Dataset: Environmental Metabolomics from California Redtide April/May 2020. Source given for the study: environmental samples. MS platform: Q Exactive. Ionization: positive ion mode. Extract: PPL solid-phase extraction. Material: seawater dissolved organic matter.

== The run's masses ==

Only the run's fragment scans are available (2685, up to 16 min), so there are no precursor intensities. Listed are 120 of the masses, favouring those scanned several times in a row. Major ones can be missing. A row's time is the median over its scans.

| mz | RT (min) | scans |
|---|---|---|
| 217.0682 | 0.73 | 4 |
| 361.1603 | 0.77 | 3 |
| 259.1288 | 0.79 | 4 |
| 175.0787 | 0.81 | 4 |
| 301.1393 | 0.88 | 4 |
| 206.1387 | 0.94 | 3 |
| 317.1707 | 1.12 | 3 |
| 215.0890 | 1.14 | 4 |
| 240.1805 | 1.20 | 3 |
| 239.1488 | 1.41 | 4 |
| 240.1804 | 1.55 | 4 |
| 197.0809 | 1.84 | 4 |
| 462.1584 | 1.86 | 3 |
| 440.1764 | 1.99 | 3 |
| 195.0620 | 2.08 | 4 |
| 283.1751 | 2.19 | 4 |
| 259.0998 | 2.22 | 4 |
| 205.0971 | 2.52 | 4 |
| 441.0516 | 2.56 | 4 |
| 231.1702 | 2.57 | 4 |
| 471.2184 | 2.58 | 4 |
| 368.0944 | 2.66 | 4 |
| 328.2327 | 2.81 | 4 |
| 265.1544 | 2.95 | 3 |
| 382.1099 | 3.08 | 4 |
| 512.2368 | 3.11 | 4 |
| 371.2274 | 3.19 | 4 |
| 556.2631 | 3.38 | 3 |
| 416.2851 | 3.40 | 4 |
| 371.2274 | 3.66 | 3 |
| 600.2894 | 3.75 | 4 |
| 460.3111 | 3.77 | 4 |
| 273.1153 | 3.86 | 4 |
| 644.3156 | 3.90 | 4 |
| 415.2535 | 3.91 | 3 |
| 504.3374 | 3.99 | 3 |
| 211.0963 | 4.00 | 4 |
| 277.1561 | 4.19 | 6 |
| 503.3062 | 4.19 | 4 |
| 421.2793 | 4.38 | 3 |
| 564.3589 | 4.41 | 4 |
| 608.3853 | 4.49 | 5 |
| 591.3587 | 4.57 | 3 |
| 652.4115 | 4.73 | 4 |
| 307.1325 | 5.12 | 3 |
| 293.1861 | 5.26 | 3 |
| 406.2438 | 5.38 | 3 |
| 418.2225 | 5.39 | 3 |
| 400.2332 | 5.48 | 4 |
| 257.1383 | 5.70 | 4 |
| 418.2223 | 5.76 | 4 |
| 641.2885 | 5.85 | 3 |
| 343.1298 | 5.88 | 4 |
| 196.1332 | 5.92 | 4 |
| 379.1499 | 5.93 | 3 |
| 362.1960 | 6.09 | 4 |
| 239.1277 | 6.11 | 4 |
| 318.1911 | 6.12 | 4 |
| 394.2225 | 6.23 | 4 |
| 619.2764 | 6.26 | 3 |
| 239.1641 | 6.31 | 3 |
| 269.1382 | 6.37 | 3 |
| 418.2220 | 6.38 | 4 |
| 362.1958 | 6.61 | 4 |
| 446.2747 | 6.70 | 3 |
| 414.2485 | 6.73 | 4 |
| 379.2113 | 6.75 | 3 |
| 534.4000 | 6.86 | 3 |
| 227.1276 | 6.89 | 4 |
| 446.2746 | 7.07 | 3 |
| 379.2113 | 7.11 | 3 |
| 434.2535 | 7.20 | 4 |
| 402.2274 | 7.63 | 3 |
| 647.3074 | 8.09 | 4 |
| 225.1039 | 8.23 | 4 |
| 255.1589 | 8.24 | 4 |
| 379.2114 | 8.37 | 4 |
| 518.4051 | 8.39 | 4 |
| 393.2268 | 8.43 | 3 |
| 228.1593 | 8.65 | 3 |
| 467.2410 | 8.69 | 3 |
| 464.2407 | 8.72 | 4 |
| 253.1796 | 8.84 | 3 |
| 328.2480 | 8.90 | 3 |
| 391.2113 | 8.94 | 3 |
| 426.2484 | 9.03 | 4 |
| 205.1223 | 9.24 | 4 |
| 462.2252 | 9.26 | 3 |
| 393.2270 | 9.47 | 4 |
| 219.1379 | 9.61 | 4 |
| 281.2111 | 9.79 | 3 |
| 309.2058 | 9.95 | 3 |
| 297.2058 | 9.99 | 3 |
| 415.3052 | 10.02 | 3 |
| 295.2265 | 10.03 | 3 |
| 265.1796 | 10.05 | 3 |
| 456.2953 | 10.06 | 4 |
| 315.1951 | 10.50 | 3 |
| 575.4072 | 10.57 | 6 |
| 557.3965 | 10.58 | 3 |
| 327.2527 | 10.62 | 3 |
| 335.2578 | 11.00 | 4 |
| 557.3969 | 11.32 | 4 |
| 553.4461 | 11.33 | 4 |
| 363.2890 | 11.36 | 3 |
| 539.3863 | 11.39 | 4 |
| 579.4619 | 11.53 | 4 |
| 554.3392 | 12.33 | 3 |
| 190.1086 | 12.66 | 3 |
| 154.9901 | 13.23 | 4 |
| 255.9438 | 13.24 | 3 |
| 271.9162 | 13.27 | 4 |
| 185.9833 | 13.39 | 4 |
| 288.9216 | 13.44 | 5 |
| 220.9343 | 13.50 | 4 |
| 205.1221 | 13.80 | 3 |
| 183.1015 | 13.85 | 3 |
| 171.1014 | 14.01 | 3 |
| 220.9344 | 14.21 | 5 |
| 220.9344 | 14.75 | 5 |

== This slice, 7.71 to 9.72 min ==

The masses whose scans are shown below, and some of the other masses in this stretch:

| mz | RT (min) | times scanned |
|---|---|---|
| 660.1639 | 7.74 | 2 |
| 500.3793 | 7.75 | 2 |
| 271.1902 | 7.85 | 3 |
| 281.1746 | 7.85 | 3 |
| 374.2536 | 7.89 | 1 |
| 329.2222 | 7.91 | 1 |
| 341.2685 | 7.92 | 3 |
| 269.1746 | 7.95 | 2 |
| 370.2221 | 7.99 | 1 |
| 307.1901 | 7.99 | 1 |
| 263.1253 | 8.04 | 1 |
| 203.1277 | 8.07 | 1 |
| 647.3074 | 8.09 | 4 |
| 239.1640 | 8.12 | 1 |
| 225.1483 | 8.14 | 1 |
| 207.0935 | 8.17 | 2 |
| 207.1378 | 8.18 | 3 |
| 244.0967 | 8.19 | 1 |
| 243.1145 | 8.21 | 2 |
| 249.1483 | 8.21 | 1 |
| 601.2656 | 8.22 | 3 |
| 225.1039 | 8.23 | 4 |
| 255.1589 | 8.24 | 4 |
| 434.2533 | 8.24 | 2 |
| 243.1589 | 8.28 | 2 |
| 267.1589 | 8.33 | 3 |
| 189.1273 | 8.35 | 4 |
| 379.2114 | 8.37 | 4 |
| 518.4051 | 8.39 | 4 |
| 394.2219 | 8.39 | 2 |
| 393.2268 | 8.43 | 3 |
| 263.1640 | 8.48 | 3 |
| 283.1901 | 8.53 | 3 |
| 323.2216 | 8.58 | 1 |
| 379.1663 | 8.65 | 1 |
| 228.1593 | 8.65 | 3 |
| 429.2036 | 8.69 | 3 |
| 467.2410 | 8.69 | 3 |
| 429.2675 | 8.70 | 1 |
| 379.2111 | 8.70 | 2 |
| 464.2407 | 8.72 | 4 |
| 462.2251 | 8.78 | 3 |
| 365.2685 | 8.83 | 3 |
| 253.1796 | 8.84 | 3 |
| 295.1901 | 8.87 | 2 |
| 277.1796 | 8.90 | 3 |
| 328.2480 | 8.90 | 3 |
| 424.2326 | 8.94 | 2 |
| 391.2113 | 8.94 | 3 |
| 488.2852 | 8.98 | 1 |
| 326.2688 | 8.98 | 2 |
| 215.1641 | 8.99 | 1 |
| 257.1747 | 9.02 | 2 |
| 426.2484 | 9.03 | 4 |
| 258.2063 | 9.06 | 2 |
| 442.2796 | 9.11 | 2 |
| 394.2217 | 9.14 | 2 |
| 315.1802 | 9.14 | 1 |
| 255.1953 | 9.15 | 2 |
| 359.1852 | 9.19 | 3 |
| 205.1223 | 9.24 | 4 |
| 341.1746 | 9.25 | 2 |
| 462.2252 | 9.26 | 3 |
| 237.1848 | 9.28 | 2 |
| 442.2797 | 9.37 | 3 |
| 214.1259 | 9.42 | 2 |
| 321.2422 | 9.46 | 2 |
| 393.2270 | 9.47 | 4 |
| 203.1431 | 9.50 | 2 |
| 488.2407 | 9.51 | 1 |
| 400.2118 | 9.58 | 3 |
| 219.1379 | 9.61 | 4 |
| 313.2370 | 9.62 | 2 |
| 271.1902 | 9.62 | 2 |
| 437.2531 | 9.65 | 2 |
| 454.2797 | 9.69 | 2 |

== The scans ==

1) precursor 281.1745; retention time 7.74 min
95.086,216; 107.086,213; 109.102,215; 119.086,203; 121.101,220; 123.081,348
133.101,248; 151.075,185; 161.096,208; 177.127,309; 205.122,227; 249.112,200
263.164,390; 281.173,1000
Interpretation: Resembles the [M+H]+ spectrum of Verrucarol (CC1=CC2OC3CC(O)C(C)(C2(CO)CC1)C31CO1, m/z 267.1591); the precursor differs by +CH2. Ion C16H25O4+, neutral C16H24O4. Treat the relationship as a lead only.
Assigned peaks:
  m/z 95.086 C7H11+
  m/z 107.086 C8H11+
  m/z 109.102 C8H13+
  m/z 119.086 C9H11+
  m/z 161.096 C11H13O+
  m/z 177.127 C12H17O+
  m/z 263.164 C16H23O3+
  m/z 281.173 C16H25O4+ (precursor)

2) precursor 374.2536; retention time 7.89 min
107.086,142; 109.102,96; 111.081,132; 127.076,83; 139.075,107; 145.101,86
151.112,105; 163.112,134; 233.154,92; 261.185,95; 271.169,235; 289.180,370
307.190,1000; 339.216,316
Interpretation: Ion C19H36NO6+, likely [M+NH4]+ of C19H32O6; structure open. Estimated probability 0.99.
Assigned peaks:
  m/z 107.086 C8H11+
  m/z 109.102 C8H13+
  m/z 111.081 C7H11O+
  m/z 127.076 C7H11O2+
  m/z 139.075 C8H11O2+
  m/z 145.101 C11H13+
  m/z 151.112 C10H15O+
  m/z 163.112 C11H15O+
  m/z 261.185 C17H25O2+
  m/z 271.169 C18H23O2+
  m/z 289.180 C18H25O3+
  m/z 307.190 C18H27O4+
  m/z 339.216 C19H31O5+

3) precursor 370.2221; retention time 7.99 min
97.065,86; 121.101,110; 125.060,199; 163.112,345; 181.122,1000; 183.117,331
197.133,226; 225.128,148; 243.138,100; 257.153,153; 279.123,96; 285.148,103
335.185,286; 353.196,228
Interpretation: Ion C19H32NO6+, likely [M+NH4]+ of C19H28O6; structure open. Estimated probability 0.96.
Assigned peaks:
  m/z 97.065 C6H9O+
  m/z 125.060 C7H9O2+
  m/z 163.112 C11H15O+
  m/z 181.122 C11H17O2+
  m/z 183.117 C14H15+
  m/z 197.133 C15H17+
  m/z 225.128 C16H17O+
  m/z 243.138 C16H19O2+
  m/z 257.153 C17H21O2+
  m/z 285.148 C18H21O3+
  m/z 335.185 C19H27O5+
  m/z 353.196 C19H29O6+

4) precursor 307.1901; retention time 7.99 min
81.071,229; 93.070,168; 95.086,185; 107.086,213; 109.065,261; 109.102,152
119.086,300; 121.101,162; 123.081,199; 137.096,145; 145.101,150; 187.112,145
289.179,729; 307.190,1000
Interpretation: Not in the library, but it fragments like nandrolone (CC12CCC3C4=C(CCC3C1CCC2O)CC(=O)CC4) offset by +31.9898 = +O2. Formula C18H26O4, [M+H]+. The link is tentative.
Assigned peaks:
  m/z 81.071 C6H9+
  m/z 93.070 C7H9+
  m/z 95.086 C7H11+
  m/z 107.086 C8H11+
  m/z 109.065 C7H9O+
  m/z 109.102 C8H13+
  m/z 119.086 C9H11+
  m/z 145.101 C11H13+
  m/z 289.179 C18H25O3+
  m/z 307.190 C18H27O4+ (precursor)

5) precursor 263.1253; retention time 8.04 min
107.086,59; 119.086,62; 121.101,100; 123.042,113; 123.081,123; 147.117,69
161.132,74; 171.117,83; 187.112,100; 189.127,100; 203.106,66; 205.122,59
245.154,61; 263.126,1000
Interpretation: Ion C13H20NaO4+, likely [M+Na]+ of C13H20O4; structure open. Estimated probability 0.95.
Assigned peaks:
  m/z 107.086 C8H11+
  m/z 119.086 C9H11+
  m/z 123.042 C5H8NaO2+
  m/z 147.117 C11H15+
  m/z 161.132 C12H17+
  m/z 171.117 C13H15+
  m/z 187.112 C13H15O+
  m/z 189.127 C13H17O+
  m/z 203.106 C13H15O2+
  m/z 205.122 C13H17O2+
  m/z 263.126 C13H20NaO4+ (precursor)

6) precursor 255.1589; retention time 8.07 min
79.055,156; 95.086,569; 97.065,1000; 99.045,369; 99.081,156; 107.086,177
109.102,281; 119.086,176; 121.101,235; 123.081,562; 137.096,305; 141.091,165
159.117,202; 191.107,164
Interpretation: The ion is C14H23O4+. Estimated probability 0.99.
Assigned peaks:
  m/z 79.055 C6H7+
  m/z 95.086 C7H11+
  m/z 97.065 C6H9O+
  m/z 99.045 C5H7O2+
  m/z 99.081 C6H11O+
  m/z 107.086 C8H11+
  m/z 109.102 C8H13+
  m/z 119.086 C9H11+
  m/z 137.096 C9H13O+
  m/z 141.091 C8H13O2+
  m/z 159.117 C12H15+
  m/z 191.107 C12H15O2+

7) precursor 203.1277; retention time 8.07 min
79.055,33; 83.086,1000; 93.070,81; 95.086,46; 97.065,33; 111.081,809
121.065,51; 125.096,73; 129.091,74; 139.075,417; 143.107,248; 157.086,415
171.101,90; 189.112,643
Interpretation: Ion C10H19O4+, likely [M+H]+ of C10H18O4; structure open. Estimated probability 0.99. Likely class: Fatty Acyls.
Structure candidates for C10H18O4 [M+H]+, most likely first:
  8-ethoxy-8-oxooctanoic acid, CCOC(=O)CCCCCCC(=O)O 0.18
  Dimethyl suberate, COC(=O)CCCCCCC(=O)OC 0.13
  Sebacic acid, O=C(O)CCCCCCCCC(=O)O 0.09
  COC(=O)CCCCCCCC(=O)O 0.08
  none of these 0.52
Assigned peaks:
  m/z 83.086 C6H11+
  m/z 93.070 C7H9+
  m/z 95.086 C7H11+
  m/z 111.081 C7H11O+
  m/z 121.065 C8H9O+
  m/z 125.096 C8H13O+
  m/z 129.091 C7H13O2+
  m/z 139.075 C8H11O2+
  m/z 143.107 C8H15O2+
  m/z 157.086 C8H13O3+
  m/z 171.101 C9H15O3+
  m/z 189.112 C9H17O4+

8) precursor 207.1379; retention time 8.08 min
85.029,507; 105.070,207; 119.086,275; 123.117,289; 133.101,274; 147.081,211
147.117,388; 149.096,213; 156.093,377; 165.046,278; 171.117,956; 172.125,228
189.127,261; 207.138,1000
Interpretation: The ion is C13H19O2+. Estimated probability 1.00.
Assigned peaks:
  m/z 85.029 C4H5O2+
  m/z 105.070 C8H9+
  m/z 119.086 C9H11+
  m/z 123.117 C9H15+
  m/z 147.081 C10H11O+
  m/z 147.117 C11H15+
  m/z 149.096 C10H13O+
  m/z 156.093 C12H12+•
  m/z 171.117 C13H15+
  m/z 172.125 C13H16+•
  m/z 189.127 C13H17O+
  m/z 207.138 C13H19O2+ (precursor)

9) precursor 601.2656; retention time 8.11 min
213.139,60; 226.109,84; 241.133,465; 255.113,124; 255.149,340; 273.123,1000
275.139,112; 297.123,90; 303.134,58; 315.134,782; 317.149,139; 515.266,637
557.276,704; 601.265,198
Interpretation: Ion C33H37N4O7+, likely [M+H]+ of C33H36N4O7; structure open. Estimated probability 0.98. Likely class: Tetrapyrroles and derivatives.
Assigned peaks:
  m/z 213.139 C14H17N2+
  m/z 241.133 C15H17N2O+
  m/z 255.113 C15H15N2O2+
  m/z 255.149 C16H19N2O+
  m/z 273.123 C15H17N2O3+
  m/z 275.139 C15H19N2O3+
  m/z 297.123 C17H17N2O3+
  m/z 303.134 C16H19N2O4+
  m/z 315.134 C17H19N2O4+
  m/z 317.149 C17H21N2O4+
  m/z 515.266 C30H35N4O4+
  m/z 557.276 C32H37N4O5+
  m/z 601.265 C33H37N4O7+ (precursor)

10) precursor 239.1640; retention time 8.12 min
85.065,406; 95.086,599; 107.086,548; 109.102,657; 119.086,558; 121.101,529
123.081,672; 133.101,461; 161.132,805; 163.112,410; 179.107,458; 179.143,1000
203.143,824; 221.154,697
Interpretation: The ion is C14H23O3+. Estimated probability 1.00.
Assigned peaks:
  m/z 85.065 C5H9O+
  m/z 95.086 C7H11+
  m/z 107.086 C8H11+
  m/z 109.102 C8H13+
  m/z 119.086 C9H11+
  m/z 161.132 C12H17+
  m/z 163.112 C11H15O+
  m/z 179.107 C11H15O2+
  m/z 179.143 C12H19O+
  m/z 203.143 C14H19O+
  m/z 221.154 C14H21O2+

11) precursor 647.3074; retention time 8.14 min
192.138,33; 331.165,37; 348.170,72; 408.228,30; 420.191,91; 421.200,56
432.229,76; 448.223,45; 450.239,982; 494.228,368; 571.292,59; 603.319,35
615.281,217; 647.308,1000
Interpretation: Ion C35H43N4O8+, likely [M+H]+ of C35H42N4O8; structure open. Estimated probability 0.96. Likely class: Tetrapyrroles and derivatives.
Assigned peaks:
  m/z 348.170 C21H22N3O2+
  m/z 420.191 C24H26N3O4+
  m/z 432.229 C26H30N3O3+
  m/z 448.223 C26H30N3O4+
  m/z 450.239 C26H32N3O4+
  m/z 494.228 C27H32N3O6+
  m/z 571.292 C33H39N4O5+
  m/z 615.281 C34H39N4O7+
  m/z 647.308 C35H43N4O8+ (precursor)

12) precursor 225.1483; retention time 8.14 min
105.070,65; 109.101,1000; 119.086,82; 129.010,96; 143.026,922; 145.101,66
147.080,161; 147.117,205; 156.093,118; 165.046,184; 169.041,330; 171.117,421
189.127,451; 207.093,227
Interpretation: Ion C13H21O3+, likely [M+H]+ of C13H20O3; structure open. Estimated probability 0.91.
Assigned peaks:
  m/z 105.070 C8H9+
  m/z 109.101 C8H13+
  m/z 119.086 C9H11+
  m/z 145.101 C11H13+
  m/z 147.080 C10H11O+
  m/z 147.117 C11H15+
  m/z 156.093 C12H12+•
  m/z 171.117 C13H15+
  m/z 189.127 C13H17O+

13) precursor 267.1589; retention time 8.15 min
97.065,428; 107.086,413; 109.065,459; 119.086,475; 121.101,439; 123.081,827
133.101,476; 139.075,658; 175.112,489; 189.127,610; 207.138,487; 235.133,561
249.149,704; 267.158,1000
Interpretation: The ion is C15H23O4+. Estimated probability 1.00.
Assigned peaks:
  m/z 97.065 C6H9O+
  m/z 107.086 C8H11+
  m/z 109.065 C7H9O+
  m/z 119.086 C9H11+
  m/z 139.075 C8H11O2+
  m/z 175.112 C12H15O+
  m/z 189.127 C13H17O+
  m/z 207.138 C13H19O2+
  m/z 235.133 C14H19O3+
  m/z 249.149 C15H21O3+
  m/z 267.158 C15H23O4+ (precursor)

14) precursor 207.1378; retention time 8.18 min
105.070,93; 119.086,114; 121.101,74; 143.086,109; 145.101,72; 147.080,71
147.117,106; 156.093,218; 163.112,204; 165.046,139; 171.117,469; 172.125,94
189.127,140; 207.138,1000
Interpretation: The ion is C13H19O2+. Estimated probability 1.00.
Assigned peaks:
  m/z 105.070 C8H9+
  m/z 119.086 C9H11+
  m/z 143.086 C11H11+
  m/z 145.101 C11H13+
  m/z 147.080 C10H11O+
  m/z 147.117 C11H15+
  m/z 156.093 C12H12+•
  m/z 163.112 C11H15O+
  m/z 171.117 C13H15+
  m/z 172.125 C13H16+•
  m/z 189.127 C13H17O+
  m/z 207.138 C13H19O2+ (precursor)

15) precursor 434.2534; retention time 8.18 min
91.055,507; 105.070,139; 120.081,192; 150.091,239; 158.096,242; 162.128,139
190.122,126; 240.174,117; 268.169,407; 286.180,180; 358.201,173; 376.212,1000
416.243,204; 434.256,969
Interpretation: Ion C24H36NO6+, likely [M+H]+ of C24H35NO6; structure open. Estimated probability 0.88.
Assigned peaks:
  m/z 91.055 C7H7+
  m/z 105.070 C8H9+
  m/z 120.081 C8H10N+
  m/z 150.091 C9H12NO+
  m/z 158.096 C11H12N+
  m/z 162.128 C11H16N+
  m/z 190.122 C12H16NO+
  m/z 240.174 C17H22N+
  m/z 268.169 C18H22NO+
  m/z 286.180 C18H24NO2+
  m/z 358.201 C21H28NO4+
  m/z 376.212 C21H30NO5+
  m/z 416.243 C24H34NO5+
  m/z 434.256 C24H36NO6+ (precursor)

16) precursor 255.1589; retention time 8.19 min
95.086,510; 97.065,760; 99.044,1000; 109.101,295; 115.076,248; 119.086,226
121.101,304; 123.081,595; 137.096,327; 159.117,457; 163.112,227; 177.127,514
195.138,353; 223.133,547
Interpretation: The ion is C14H23O4+. Estimated probability 0.99.
Assigned peaks:
  m/z 95.086 C7H11+
  m/z 97.065 C6H9O+
  m/z 99.044 C5H7O2+
  m/z 109.101 C8H13+
  m/z 115.076 C6H11O2+
  m/z 119.086 C9H11+
  m/z 137.096 C9H13O+
  m/z 159.117 C12H15+
  m/z 163.112 C11H15O+
  m/z 177.127 C12H17O+
  m/z 195.138 C12H19O2+
  m/z 223.133 C13H19O3+

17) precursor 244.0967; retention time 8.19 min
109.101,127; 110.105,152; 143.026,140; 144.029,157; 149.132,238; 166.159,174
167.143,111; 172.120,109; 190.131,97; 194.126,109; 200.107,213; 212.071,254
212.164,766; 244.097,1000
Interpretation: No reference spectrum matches. No formula scored well. Losses from the precursor: CH4O to 212.071, CO2 to 200.107. By mass alone: 109.101 C8H13+.

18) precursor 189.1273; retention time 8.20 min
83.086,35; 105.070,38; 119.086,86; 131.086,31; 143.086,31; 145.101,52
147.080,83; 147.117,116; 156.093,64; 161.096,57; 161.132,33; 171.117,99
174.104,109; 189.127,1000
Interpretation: The ion is C13H17O+. Estimated probability 0.99.
Assigned peaks:
  m/z 83.086 C6H11+
  m/z 105.070 C8H9+
  m/z 119.086 C9H11+
  m/z 131.086 C10H11+
  m/z 143.086 C11H11+
  m/z 145.101 C11H13+
  m/z 147.080 C10H11O+
  m/z 147.117 C11H15+
  m/z 156.093 C12H12+•
  m/z 161.096 C11H13O+
  m/z 161.132 C12H17+
  m/z 171.117 C13H15+
  m/z 174.104 C12H14O+•
  m/z 189.127 C13H17O+ (precursor)

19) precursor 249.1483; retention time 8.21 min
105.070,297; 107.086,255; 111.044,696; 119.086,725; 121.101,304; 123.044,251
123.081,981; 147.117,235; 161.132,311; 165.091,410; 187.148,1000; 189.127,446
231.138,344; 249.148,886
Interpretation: The ion is C15H21O3+. Estimated probability 1.00.
Assigned peaks:
  m/z 105.070 C8H9+
  m/z 107.086 C8H11+
  m/z 111.044 C6H7O2+
  m/z 119.086 C9H11+
  m/z 123.044 C7H7O2+
  m/z 147.117 C11H15+
  m/z 161.132 C12H17+
  m/z 165.091 C10H13O2+
  m/z 187.148 C14H19+
  m/z 189.127 C13H17O+
  m/z 231.138 C15H19O2+
  m/z 249.148 C15H21O3+ (precursor)

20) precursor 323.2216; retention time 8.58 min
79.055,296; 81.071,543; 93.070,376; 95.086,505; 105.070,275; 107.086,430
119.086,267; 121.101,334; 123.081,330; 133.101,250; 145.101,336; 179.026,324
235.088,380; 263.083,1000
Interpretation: Ion C19H31O4+, likely [M+H]+ of C19H30O4; structure open. Estimated probability 0.72.
Assigned peaks:
  m/z 79.055 C6H7+
  m/z 81.071 C6H9+
  m/z 93.070 C7H9+
  m/z 95.086 C7H11+
  m/z 105.070 C8H9+
  m/z 107.086 C8H11+
  m/z 119.086 C9H11+
  m/z 145.101 C11H13+

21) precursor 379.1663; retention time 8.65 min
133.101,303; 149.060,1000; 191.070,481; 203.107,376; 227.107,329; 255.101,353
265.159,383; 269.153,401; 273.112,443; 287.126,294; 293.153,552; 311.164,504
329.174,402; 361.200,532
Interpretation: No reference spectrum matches. No formula scored well.

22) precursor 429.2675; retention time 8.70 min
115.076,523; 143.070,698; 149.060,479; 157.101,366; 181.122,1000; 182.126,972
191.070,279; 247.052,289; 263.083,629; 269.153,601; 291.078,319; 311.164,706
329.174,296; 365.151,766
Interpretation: Ion C22H38NO7+, likely [M+NH4]+ of C22H34O7; structure open. What was isolated is the M+1 isotope of that ion. Estimated probability 0.80.

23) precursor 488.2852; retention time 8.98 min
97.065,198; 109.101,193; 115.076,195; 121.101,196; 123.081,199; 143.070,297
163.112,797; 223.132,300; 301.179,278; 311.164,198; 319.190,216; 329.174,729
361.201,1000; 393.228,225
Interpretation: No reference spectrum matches. No formula scored well. By mass alone: 163.112 C11H15O+, 143.070 C7H11O3+, 115.076 C6H11O2+, 109.101 C8H13+, 97.065 C6H9O+.

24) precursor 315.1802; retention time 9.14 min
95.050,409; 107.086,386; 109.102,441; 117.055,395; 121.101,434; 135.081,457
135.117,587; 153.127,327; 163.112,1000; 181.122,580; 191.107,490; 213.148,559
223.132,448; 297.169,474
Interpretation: Ion C16H27O6+, likely [M+H]+ of C16H26O6; structure open. Estimated probability 0.85.
Assigned peaks:
  m/z 95.050 C6H7O+
  m/z 107.086 C8H11+
  m/z 109.102 C8H13+
  m/z 117.055 C5H9O3+
  m/z 135.081 C9H11O+
  m/z 135.117 C10H15+
  m/z 153.127 C10H17O+
  m/z 163.112 C11H15O+
  m/z 181.122 C11H17O2+
  m/z 213.148 C12H21O3+
  m/z 223.132 C13H19O3+

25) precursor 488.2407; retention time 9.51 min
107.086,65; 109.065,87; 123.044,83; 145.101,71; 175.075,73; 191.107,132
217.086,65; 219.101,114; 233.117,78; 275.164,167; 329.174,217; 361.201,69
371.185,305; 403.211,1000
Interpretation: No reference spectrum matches. Tentative formulas, best first: C23H39NO8P+ 0.62. If C23H39NO8P+: assigned ions: 371.185 C22H27O5+, 361.201 C21H29O5+, 329.174 C20H25O4+, 275.164 C17H23O3+, 233.117 C14H17O3+, 219.101 C13H15O3+, 217.086 C13H13O3+, 191.107 C12H15O2+, 175.075 C11H11O2+, 145.101 C11H13+, 123.044 C7H7O2+, 109.065 C7H9O+, 107.086 C8H11+.

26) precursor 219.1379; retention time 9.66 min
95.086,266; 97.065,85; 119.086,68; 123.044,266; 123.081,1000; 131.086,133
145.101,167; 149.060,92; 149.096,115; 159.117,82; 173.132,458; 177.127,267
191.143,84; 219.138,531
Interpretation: The ion is C14H19O2+. Estimated probability 1.00.
Assigned peaks:
  m/z 95.086 C7H11+
  m/z 97.065 C6H9O+
  m/z 119.086 C9H11+
  m/z 123.044 C7H7O2+
  m/z 131.086 C10H11+
  m/z 145.101 C11H13+
  m/z 149.060 C9H9O2+
  m/z 149.096 C10H13O+
  m/z 159.117 C12H15+
  m/z 173.132 C13H17+
  m/z 177.127 C12H17O+
  m/z 191.143 C13H19O+
  m/z 219.138 C14H19O2+ (precursor)

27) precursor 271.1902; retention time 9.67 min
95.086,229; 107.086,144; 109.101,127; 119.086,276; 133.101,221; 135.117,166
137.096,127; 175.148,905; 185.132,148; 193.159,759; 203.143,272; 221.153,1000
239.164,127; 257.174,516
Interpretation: The ion is C15H27O4+. Estimated probability 1.00.
Assigned peaks:
  m/z 95.086 C7H11+
  m/z 107.086 C8H11+
  m/z 109.101 C8H13+
  m/z 119.086 C9H11+
  m/z 135.117 C10H15+
  m/z 137.096 C9H13O+
  m/z 175.148 C13H19+
  m/z 185.132 C14H17+
  m/z 193.159 C13H21O+
  m/z 203.143 C14H19O+
  m/z 221.153 C14H21O2+
  m/z 239.164 C14H23O3+
  m/z 257.174 C14H25O4+

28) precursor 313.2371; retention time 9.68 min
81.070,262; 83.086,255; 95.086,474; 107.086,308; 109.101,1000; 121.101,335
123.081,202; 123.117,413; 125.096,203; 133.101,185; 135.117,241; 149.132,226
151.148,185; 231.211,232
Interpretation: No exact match. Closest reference: Nephrosteranic acid, CCCCCCCCCCCC1OC(=O)C(C)C1C(=O)O ([M+H]+ 299.2217), shifted by +14.0157 (+CH2). Likely C18H32O4, observed as [M+H]+. The formula is firmer than the structure.
Assigned peaks:
  m/z 81.070 C6H9+
  m/z 83.086 C6H11+
  m/z 95.086 C7H11+
  m/z 107.086 C8H11+
  m/z 109.101 C8H13+
  m/z 123.117 C9H15+
  m/z 125.096 C8H13O+
  m/z 135.117 C10H15+
  m/z 149.132 C11H17+
  m/z 151.148 C11H19+
  m/z 231.211 C17H27+

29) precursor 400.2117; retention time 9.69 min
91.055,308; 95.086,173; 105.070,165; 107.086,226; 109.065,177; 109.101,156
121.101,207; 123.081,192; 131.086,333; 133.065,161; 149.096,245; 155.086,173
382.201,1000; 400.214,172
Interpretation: The ion is C23H30NO5+. Estimated probability 0.99.
Assigned peaks:
  m/z 91.055 C7H7+
  m/z 95.086 C7H11+
  m/z 105.070 C8H9+
  m/z 107.086 C8H11+
  m/z 109.065 C7H9O+
  m/z 109.101 C8H13+
  m/z 131.086 C10H11+
  m/z 133.065 C9H9O+
  m/z 149.096 C10H13O+
  m/z 155.086 C12H11+
  m/z 382.201 C23H28NO4+
  m/z 400.214 C23H30NO5+ (precursor)

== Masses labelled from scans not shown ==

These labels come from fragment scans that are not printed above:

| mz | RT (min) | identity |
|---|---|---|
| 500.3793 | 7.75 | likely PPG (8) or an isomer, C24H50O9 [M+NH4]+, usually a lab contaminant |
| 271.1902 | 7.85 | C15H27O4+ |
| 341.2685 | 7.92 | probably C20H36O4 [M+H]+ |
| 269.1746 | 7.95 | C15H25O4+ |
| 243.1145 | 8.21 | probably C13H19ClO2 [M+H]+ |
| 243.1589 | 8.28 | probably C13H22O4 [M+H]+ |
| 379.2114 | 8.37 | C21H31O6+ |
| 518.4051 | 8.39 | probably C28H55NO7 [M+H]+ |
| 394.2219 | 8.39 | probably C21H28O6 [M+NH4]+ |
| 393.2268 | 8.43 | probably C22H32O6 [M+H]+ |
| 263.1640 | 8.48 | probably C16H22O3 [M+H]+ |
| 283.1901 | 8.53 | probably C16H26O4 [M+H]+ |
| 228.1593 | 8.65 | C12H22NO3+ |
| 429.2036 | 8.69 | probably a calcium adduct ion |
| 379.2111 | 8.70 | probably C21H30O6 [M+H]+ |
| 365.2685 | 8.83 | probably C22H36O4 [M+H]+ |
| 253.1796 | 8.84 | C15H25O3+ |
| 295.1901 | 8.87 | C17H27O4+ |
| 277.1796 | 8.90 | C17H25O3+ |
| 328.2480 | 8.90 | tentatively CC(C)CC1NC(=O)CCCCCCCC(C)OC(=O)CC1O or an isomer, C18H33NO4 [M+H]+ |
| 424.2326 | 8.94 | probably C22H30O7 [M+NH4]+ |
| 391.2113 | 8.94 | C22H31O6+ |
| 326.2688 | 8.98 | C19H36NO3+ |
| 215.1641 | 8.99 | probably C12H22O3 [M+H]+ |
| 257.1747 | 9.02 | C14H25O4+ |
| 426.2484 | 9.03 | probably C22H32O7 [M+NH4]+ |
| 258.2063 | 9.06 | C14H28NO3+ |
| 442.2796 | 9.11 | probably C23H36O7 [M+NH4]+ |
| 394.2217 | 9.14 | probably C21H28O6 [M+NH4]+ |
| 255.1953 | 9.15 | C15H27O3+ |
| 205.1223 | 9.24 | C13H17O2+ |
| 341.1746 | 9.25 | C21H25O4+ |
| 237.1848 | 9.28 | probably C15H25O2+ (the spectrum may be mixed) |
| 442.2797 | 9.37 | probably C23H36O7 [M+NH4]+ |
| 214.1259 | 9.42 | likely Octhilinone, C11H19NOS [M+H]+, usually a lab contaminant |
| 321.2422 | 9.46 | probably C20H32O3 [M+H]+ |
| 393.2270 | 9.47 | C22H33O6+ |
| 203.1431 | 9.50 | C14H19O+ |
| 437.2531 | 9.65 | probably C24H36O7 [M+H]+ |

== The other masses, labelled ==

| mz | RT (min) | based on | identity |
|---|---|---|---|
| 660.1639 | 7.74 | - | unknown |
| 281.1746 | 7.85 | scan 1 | probably C16H24O4 [M+H]+ |
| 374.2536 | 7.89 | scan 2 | probably C19H32O6 [M+NH4]+ |
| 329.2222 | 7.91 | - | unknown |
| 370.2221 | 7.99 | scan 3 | probably C19H28O6 [M+NH4]+ |
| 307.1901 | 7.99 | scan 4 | probably C18H26O4 [M+H]+ |
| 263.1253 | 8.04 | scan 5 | probably C13H20O4 [M+Na]+ |
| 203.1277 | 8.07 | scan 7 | probably C10H18O4 [M+H]+ |
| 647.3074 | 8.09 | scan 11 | probably C35H42N4O8 [M+H]+ |
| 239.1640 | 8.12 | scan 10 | C14H23O3+ |
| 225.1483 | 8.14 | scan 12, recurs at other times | probably C13H20O3 [M+H]+ (perhaps background, or a peak's tail) |
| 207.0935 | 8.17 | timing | probably [M+H-2H2O]+ of the molecule that gives 243.1145 (C13H19ClO2) |
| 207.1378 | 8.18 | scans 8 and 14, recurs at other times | C13H19O2+ (perhaps background, or a peak's tail) |
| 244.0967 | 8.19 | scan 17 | unknown |
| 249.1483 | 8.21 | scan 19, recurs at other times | C15H21O3+ (perhaps background, or a peak's tail) |
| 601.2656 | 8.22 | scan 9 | probably C33H36N4O7 [M+H]+ |
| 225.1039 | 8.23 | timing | probably [M+H-H2O]+ of the molecule that gives 243.1145 (C13H19ClO2) |
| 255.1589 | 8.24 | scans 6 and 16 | C14H23O4+ |
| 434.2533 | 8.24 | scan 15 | probably C24H35NO6 [M+H]+ |
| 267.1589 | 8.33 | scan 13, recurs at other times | C15H23O4+ (perhaps background, or a peak's tail) |
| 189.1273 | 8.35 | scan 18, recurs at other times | C13H17O+ (perhaps background, or a peak's tail) |
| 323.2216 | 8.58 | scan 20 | probably C19H30O4 [M+H]+ |
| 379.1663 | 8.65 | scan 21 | unknown |
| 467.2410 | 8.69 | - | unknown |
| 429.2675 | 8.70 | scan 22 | perhaps an isotope peak of C22H38NO7+ |
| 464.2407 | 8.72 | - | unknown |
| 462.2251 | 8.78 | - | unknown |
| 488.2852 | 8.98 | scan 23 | unknown |
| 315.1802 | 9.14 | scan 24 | probably C16H26O6 [M+H]+ |
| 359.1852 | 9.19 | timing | probably [M+H-H2O]+ of the molecule that gives 394.2217 (C21H28O6) |
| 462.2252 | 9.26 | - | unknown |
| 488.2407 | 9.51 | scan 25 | unknown |
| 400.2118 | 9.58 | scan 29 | C23H30NO5+ |
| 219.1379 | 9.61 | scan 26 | C14H19O2+ |
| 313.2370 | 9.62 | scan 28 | probably C18H32O4 [M+H]+ |
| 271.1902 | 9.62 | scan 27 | C15H27O4+ |
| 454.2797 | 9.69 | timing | probably [M+NH4]+ of the molecule that gives 437.2531 (C24H36O7) |

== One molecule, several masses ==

- At 8.21 min, 3 masses probably come from one molecule, C13H19ClO2: 243.1145 [M+H]+, 225.1039 [M+H-H2O]+ and 207.0935 [M+H-2H2O]+.
- At 9.14 min, 2 masses probably come from one molecule, C21H28O6: 394.2217 [M+NH4]+ and 359.1852 [M+H-H2O]+.
- At 9.65 min, 2 masses probably come from one molecule, C24H36O7: 437.2531 [M+H]+ and 454.2797 [M+NH4]+.